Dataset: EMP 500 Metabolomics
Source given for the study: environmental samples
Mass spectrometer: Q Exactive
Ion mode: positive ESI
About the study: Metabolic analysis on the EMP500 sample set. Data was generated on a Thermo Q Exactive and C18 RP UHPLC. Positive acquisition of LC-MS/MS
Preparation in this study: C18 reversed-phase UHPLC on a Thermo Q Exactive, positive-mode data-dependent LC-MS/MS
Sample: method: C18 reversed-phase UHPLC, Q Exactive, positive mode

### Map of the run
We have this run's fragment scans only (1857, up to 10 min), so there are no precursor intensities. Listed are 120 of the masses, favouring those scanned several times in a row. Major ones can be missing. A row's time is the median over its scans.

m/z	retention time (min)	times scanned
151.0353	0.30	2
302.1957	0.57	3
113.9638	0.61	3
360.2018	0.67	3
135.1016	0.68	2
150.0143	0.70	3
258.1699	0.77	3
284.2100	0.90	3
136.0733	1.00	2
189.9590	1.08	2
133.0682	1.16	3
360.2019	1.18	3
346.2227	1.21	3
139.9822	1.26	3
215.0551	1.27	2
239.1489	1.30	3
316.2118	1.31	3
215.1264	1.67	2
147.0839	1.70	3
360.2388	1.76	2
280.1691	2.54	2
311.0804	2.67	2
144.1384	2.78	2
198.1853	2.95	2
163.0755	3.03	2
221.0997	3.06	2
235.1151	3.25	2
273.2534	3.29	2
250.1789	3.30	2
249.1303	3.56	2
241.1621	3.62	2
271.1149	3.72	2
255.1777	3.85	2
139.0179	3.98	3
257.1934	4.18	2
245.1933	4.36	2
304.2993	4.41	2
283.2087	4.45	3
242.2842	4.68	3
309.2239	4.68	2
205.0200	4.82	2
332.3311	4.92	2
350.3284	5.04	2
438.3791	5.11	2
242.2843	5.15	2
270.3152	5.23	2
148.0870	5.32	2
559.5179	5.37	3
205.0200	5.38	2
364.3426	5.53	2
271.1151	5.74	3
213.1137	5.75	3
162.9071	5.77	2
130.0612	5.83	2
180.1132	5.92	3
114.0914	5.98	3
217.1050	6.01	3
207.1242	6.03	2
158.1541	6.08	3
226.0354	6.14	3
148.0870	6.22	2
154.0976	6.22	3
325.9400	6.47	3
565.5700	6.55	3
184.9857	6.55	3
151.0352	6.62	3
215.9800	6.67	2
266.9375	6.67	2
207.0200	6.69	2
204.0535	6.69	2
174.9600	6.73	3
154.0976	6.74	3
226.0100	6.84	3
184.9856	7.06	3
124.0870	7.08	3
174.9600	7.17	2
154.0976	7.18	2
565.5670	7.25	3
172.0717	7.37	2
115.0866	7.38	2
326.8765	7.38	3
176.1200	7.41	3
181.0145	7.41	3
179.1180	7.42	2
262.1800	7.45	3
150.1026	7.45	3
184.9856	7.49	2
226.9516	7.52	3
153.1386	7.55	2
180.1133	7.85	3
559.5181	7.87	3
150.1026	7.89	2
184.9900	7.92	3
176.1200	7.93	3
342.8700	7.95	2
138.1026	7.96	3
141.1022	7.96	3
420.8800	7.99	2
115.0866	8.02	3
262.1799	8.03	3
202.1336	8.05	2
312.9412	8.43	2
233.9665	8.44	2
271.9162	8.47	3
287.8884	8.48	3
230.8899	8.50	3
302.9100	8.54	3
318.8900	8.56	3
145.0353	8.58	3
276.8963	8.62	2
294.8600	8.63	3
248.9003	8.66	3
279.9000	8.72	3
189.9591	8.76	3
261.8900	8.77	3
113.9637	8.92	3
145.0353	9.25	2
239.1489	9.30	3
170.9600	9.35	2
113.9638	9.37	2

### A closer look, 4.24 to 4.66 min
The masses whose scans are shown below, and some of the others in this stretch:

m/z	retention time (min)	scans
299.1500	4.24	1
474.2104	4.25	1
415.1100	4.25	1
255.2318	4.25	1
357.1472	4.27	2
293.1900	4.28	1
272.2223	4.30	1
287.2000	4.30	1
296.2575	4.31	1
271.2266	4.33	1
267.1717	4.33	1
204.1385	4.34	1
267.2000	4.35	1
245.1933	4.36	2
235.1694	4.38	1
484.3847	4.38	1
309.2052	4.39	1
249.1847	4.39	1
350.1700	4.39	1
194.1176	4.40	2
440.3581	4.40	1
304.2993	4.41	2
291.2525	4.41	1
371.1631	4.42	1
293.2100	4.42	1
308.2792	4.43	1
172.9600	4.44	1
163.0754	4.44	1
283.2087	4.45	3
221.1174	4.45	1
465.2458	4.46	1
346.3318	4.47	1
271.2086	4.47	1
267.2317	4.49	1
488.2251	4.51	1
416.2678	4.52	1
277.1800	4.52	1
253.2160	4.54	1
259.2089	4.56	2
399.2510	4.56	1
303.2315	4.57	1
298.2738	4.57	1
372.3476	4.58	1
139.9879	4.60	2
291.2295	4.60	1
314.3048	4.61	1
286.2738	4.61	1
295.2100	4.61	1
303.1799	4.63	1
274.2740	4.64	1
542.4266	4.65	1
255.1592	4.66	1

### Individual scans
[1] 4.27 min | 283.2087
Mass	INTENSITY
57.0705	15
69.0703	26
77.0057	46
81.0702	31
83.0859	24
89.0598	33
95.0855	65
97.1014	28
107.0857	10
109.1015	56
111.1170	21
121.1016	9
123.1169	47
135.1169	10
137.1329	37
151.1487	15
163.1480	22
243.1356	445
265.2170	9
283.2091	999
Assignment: Small ions: 137.1329 C10H17+, 123.1169 C9H15+, 109.1015 C8H13+, 95.0855 C7H11+, 81.0702 C6H9+. No confident formula. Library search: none.

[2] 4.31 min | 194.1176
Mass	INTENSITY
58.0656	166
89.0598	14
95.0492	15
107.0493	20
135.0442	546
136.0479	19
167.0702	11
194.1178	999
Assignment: Losses from the precursor: C3H9N to 135.0442. Likely formula C11H16NO2 ([M]+, ion C11H16NO2+). Confidence 0.88.
Chance of each structure for C11H16NO2 [M]+: (4-carboxyphenyl)methyl-trimethylazanium, C[N+](C)(C)Cc1ccc(C(=O)O)cc1 (57%) | (3-carboxyphenyl)methyl-trimethylazanium, C[N+](C)(C)Cc1cccc(C(=O)O)c1 (6%) | not listed (37%)

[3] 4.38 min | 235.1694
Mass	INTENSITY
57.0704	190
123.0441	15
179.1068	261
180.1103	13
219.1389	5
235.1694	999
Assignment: Losses from the precursor: C4H8 to 179.1068. [M+H]+ of C15H22O2, probably 3,5-Ditert-butyl-4-hydroxybenzaldehyde, CC(C)(C)c1cc(C=O)cc(C(C)(C)C)c1O. Confidence 0.88.
Chance of each structure for C15H22O2 [M+H]+: 3,5-Ditert-butyl-4-hydroxybenzaldehyde, CC(C)(C)c1cc(C=O)cc(C(C)(C)C)c1O (88%) | 3,5-Di-tert-butylsalicylaldehyde, CC(C)(C)c1cc(C=O)c(O)c(C(C)(C)C)c1 (6%) | not listed (6%)

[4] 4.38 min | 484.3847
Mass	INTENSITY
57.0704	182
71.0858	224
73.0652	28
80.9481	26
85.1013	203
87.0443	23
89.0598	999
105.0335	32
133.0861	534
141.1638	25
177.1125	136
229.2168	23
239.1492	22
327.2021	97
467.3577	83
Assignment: [M+NH4]+ of C24H50O8; a weak lead is CCCCCCCCCCOCCOCCOCCOCCOCCOCCOCCO or something close to it. Confidence 0.68. Class: Organooxygen compounds.

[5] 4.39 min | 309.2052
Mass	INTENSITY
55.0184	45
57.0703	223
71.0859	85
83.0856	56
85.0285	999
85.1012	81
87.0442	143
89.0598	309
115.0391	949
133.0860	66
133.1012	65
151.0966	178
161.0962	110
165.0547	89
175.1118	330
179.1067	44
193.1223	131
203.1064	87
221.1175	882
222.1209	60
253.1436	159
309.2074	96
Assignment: Losses from the precursor: C4H8 to 253.1436. Likely formula C18H28O4 ([M+H]+, ion C18H29O4+). Confidence 0.82.

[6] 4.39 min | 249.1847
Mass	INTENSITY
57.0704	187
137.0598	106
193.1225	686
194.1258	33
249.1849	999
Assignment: Losses from the precursor: C4H8 to 193.1225. [M+H]+ of C16H24O2, probably 3',5'-Bis(tert-butyl)-4'-hydroxyacetophenone, CC(=O)c1cc(C(C)(C)C)c(O)c(C(C)(C)C)c1. Confidence 0.76.
Chance of each structure for C16H24O2 [M+H]+: 3',5'-Bis(tert-butyl)-4'-hydroxyacetophenone, CC(=O)c1cc(C(C)(C)C)c(O)c(C(C)(C)C)c1 (76%) | 1-(3,5-ditert-butyl-2-hydroxyphenyl)ethanone, CC(=O)c1cc(C(C)(C)C)cc(C(C)(C)C)c1O (3%) | 7-tert-butyl-2,2,8-trimethyl-3,4-dihydrochromen-6-ol, Cc1c2c(cc(O)c1C(C)(C)C)CCC(C)(C)O2 (3%) | not listed (18%)

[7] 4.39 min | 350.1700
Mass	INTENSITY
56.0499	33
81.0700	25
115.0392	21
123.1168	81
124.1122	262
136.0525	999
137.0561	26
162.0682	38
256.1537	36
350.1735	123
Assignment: Small ions: 124.1122 C8H14N+, 123.1168 C9H15+. Candidate ion formulas, none certain: C13H30NNaO6P+, score 0.19; C17H24N3O5+, score 0.10. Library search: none.

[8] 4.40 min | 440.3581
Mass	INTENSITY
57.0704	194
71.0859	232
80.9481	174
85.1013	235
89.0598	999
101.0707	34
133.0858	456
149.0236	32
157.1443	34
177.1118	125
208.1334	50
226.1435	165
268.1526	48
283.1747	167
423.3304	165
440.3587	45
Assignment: Losses from the precursor: NH3 to 423.3304. [M+NH4]+ of C22H46O7; a weak lead is CCCCCCCCCCOCCOCCOCCOCCOCCOCCO or something close to it. Confidence 0.61. Class: Organooxygen compounds.

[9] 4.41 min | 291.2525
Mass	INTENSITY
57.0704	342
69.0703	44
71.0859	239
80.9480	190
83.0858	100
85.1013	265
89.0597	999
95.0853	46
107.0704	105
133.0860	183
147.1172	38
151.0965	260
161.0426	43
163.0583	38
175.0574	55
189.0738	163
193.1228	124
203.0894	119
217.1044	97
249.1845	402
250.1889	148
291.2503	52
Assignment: [M+H]+ of C16H34O4; a weak lead is 2-[2-(2-decoxyethoxy)ethoxy]ethanol, CCCCCCCCCCOCCOCCOCCO or something close to it. Confidence 0.63. Class: Organooxygen compounds.

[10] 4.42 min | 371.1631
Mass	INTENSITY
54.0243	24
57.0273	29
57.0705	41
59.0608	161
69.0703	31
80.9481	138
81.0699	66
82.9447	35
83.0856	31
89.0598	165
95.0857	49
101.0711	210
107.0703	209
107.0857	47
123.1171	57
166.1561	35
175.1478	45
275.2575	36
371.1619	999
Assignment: Small ions: 107.0703 C4H11O3+, 101.0711 C4H9N2O+, 89.0598 C4H9O2+, 81.0699 C6H9+, 59.0608 C2H7N2+. Candidate ion formulas, none certain: C17H27N2O5S+, score 0.23. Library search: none.

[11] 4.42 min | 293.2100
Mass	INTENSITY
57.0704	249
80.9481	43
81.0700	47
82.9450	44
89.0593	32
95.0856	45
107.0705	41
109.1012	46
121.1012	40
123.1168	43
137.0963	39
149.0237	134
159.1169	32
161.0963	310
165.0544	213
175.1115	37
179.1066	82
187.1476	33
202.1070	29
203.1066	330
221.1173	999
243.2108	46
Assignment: Ion formula probably C18H29O3+. A better scan would help confirm this. Confidence 0.85.

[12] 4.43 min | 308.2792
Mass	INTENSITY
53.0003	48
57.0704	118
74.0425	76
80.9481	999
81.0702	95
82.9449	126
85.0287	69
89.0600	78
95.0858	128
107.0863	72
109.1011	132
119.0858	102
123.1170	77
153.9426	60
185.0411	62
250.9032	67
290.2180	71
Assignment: Ion formula C16H38NO4+; adduct and structure open. This ion alone may not settle the call.

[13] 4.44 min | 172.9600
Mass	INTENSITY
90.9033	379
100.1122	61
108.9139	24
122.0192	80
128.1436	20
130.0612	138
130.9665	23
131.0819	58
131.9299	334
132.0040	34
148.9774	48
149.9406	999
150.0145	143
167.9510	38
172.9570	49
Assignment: Likely inorganic or metal-containing ion. Confidence 0.80.

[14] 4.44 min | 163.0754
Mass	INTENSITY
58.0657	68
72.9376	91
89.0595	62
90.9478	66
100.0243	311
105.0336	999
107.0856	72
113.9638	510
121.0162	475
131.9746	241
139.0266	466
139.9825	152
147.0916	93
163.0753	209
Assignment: Likely formula C10H10O2 ([M+H]+, ion C10H11O2+).

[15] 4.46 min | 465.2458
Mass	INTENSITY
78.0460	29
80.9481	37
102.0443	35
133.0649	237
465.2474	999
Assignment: Likely formula C23H38O8 ([M+Na]+, ion C23H38NaO8+). This ion alone may not settle the call. Confidence 0.82.

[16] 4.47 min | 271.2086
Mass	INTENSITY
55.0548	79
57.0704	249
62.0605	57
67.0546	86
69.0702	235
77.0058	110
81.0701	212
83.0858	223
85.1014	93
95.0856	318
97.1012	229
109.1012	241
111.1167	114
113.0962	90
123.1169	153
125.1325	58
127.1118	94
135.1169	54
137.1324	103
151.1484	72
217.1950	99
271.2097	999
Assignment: Likely formula C16H30OS ([M+H]+, ion C16H31OS+). A better scan would help confirm this. Confidence 0.81.

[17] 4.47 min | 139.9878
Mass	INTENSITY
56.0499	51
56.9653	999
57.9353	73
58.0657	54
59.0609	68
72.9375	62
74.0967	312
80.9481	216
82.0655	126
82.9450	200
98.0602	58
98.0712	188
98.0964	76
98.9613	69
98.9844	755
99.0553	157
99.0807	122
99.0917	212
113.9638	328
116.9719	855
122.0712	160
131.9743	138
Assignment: Likely inorganic or metal-containing ion. A better scan would help confirm this. Confidence 0.78.

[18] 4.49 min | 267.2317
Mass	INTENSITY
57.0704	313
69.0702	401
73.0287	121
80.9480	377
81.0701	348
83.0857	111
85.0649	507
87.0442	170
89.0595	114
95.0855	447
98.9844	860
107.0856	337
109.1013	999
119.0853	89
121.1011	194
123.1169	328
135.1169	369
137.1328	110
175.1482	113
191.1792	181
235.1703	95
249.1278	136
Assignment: Likely formula C17H30O2 ([M+H]+, ion C17H31O2+). Confidence 0.77.

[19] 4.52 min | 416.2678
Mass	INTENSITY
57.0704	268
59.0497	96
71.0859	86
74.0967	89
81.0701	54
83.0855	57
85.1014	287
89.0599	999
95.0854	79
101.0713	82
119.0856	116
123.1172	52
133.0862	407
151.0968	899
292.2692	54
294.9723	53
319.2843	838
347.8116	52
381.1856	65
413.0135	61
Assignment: [M+NH4]+ of C18H38O7S; a weak lead is 2-[2-(2-dodecoxyethoxy)ethoxy]ethyl hydrogen sulfate, CCCCCCCCCCCCOCCOCCOCCOS(=O)(=O)O or something close to it. Confidence 0.67. Class: Organic sulfuric acids and derivatives.

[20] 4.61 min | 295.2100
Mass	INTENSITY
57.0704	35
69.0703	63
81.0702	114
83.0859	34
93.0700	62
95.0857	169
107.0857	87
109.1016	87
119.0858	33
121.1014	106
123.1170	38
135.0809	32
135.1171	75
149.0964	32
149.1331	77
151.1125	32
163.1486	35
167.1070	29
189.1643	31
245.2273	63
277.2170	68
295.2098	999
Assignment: Small ions: 121.1014 C9H13+, 109.1016 C8H13+, 107.0857 C8H11+, 95.0857 C7H11+, 81.0702 C6H9+. Candidate ion formulas, none certain: C14H31O6+, score 0.15; C18H31OS+, score 0.08. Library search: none.

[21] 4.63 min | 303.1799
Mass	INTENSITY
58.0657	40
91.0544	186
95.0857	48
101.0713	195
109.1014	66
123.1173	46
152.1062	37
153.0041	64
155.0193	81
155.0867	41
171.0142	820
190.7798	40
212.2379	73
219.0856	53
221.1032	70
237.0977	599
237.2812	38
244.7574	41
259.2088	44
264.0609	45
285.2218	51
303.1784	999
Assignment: Small ions: 123.1173 C9H15+, 109.1014 C8H13+, 101.0713 C4H9N2O+, 95.0857 C7H11+, 91.0544 C7H7+. No confident formula. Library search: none.

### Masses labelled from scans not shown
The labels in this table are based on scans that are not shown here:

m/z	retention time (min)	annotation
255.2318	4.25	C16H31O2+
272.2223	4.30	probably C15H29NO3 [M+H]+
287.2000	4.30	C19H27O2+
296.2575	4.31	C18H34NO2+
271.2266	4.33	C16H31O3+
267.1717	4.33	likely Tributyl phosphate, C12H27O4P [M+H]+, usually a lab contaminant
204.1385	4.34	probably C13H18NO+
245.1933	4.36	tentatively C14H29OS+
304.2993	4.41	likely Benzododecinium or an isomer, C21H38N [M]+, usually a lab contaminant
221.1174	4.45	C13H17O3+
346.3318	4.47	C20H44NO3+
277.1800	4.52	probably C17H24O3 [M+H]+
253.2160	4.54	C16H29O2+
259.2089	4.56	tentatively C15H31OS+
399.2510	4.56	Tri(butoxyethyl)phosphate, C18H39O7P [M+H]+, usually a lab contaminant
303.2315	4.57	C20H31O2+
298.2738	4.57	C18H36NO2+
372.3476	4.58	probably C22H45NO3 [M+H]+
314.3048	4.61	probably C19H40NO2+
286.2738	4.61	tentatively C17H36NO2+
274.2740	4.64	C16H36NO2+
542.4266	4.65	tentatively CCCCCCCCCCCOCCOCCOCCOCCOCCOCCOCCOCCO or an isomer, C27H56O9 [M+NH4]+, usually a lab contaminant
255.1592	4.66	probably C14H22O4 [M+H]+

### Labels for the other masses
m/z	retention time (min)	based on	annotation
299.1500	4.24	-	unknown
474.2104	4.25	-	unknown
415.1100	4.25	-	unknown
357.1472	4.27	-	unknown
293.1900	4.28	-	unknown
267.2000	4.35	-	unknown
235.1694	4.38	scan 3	likely 3,5-Ditert-butyl-4-hydroxybenzaldehyde, C15H22O2 [M+H]+, usually a lab contaminant
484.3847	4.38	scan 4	tentatively CCCCCCCCCCOCCOCCOCCOCCOCCOCCOCCO or an isomer, C24H50O8 [M+NH4]+, usually a lab contaminant
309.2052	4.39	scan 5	probably C18H28O4 [M+H]+
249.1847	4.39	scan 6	likely 3',5'-Bis(tert-butyl)-4'-hydroxyacetophenone, C16H24O2 [M+H]+, usually a lab contaminant
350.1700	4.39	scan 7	unknown
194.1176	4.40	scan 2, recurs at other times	probably C11H16NO2 [M]+ (perhaps background, or a peak's tail)
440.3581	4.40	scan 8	tentatively CCCCCCCCCCOCCOCCOCCOCCOCCOCCO or an isomer, C22H46O7 [M+NH4]+, usually a lab contaminant
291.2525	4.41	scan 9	tentatively 2-[2-(2-decoxyethoxy)ethoxy]ethanol or an isomer, C16H34O4 [M+H]+, usually a lab contaminant
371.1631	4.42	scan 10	unknown
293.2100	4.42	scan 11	tentatively C18H29O3+
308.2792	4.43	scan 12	probably C16H38NO4+
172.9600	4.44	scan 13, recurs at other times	probably an inorganic or metal-containing ion (perhaps background, or a peak's tail)
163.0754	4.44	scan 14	probably C10H10O2 [M+H]+
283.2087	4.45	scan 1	unknown
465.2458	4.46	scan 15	probably C23H38O8 [M+Na]+
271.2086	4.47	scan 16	probably C16H30OS [M+H]+
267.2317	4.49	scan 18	probably C17H30O2 [M+H]+
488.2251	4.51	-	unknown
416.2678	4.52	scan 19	tentatively 2-[2-(2-dodecoxyethoxy)ethoxy]ethyl hydrogen sulfate or an isomer, C18H38O7S [M+NH4]+, usually a lab contaminant
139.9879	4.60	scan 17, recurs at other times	probably an inorganic or metal-containing ion (perhaps background, or a peak's tail)
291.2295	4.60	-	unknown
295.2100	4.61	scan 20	unknown
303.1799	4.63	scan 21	unknown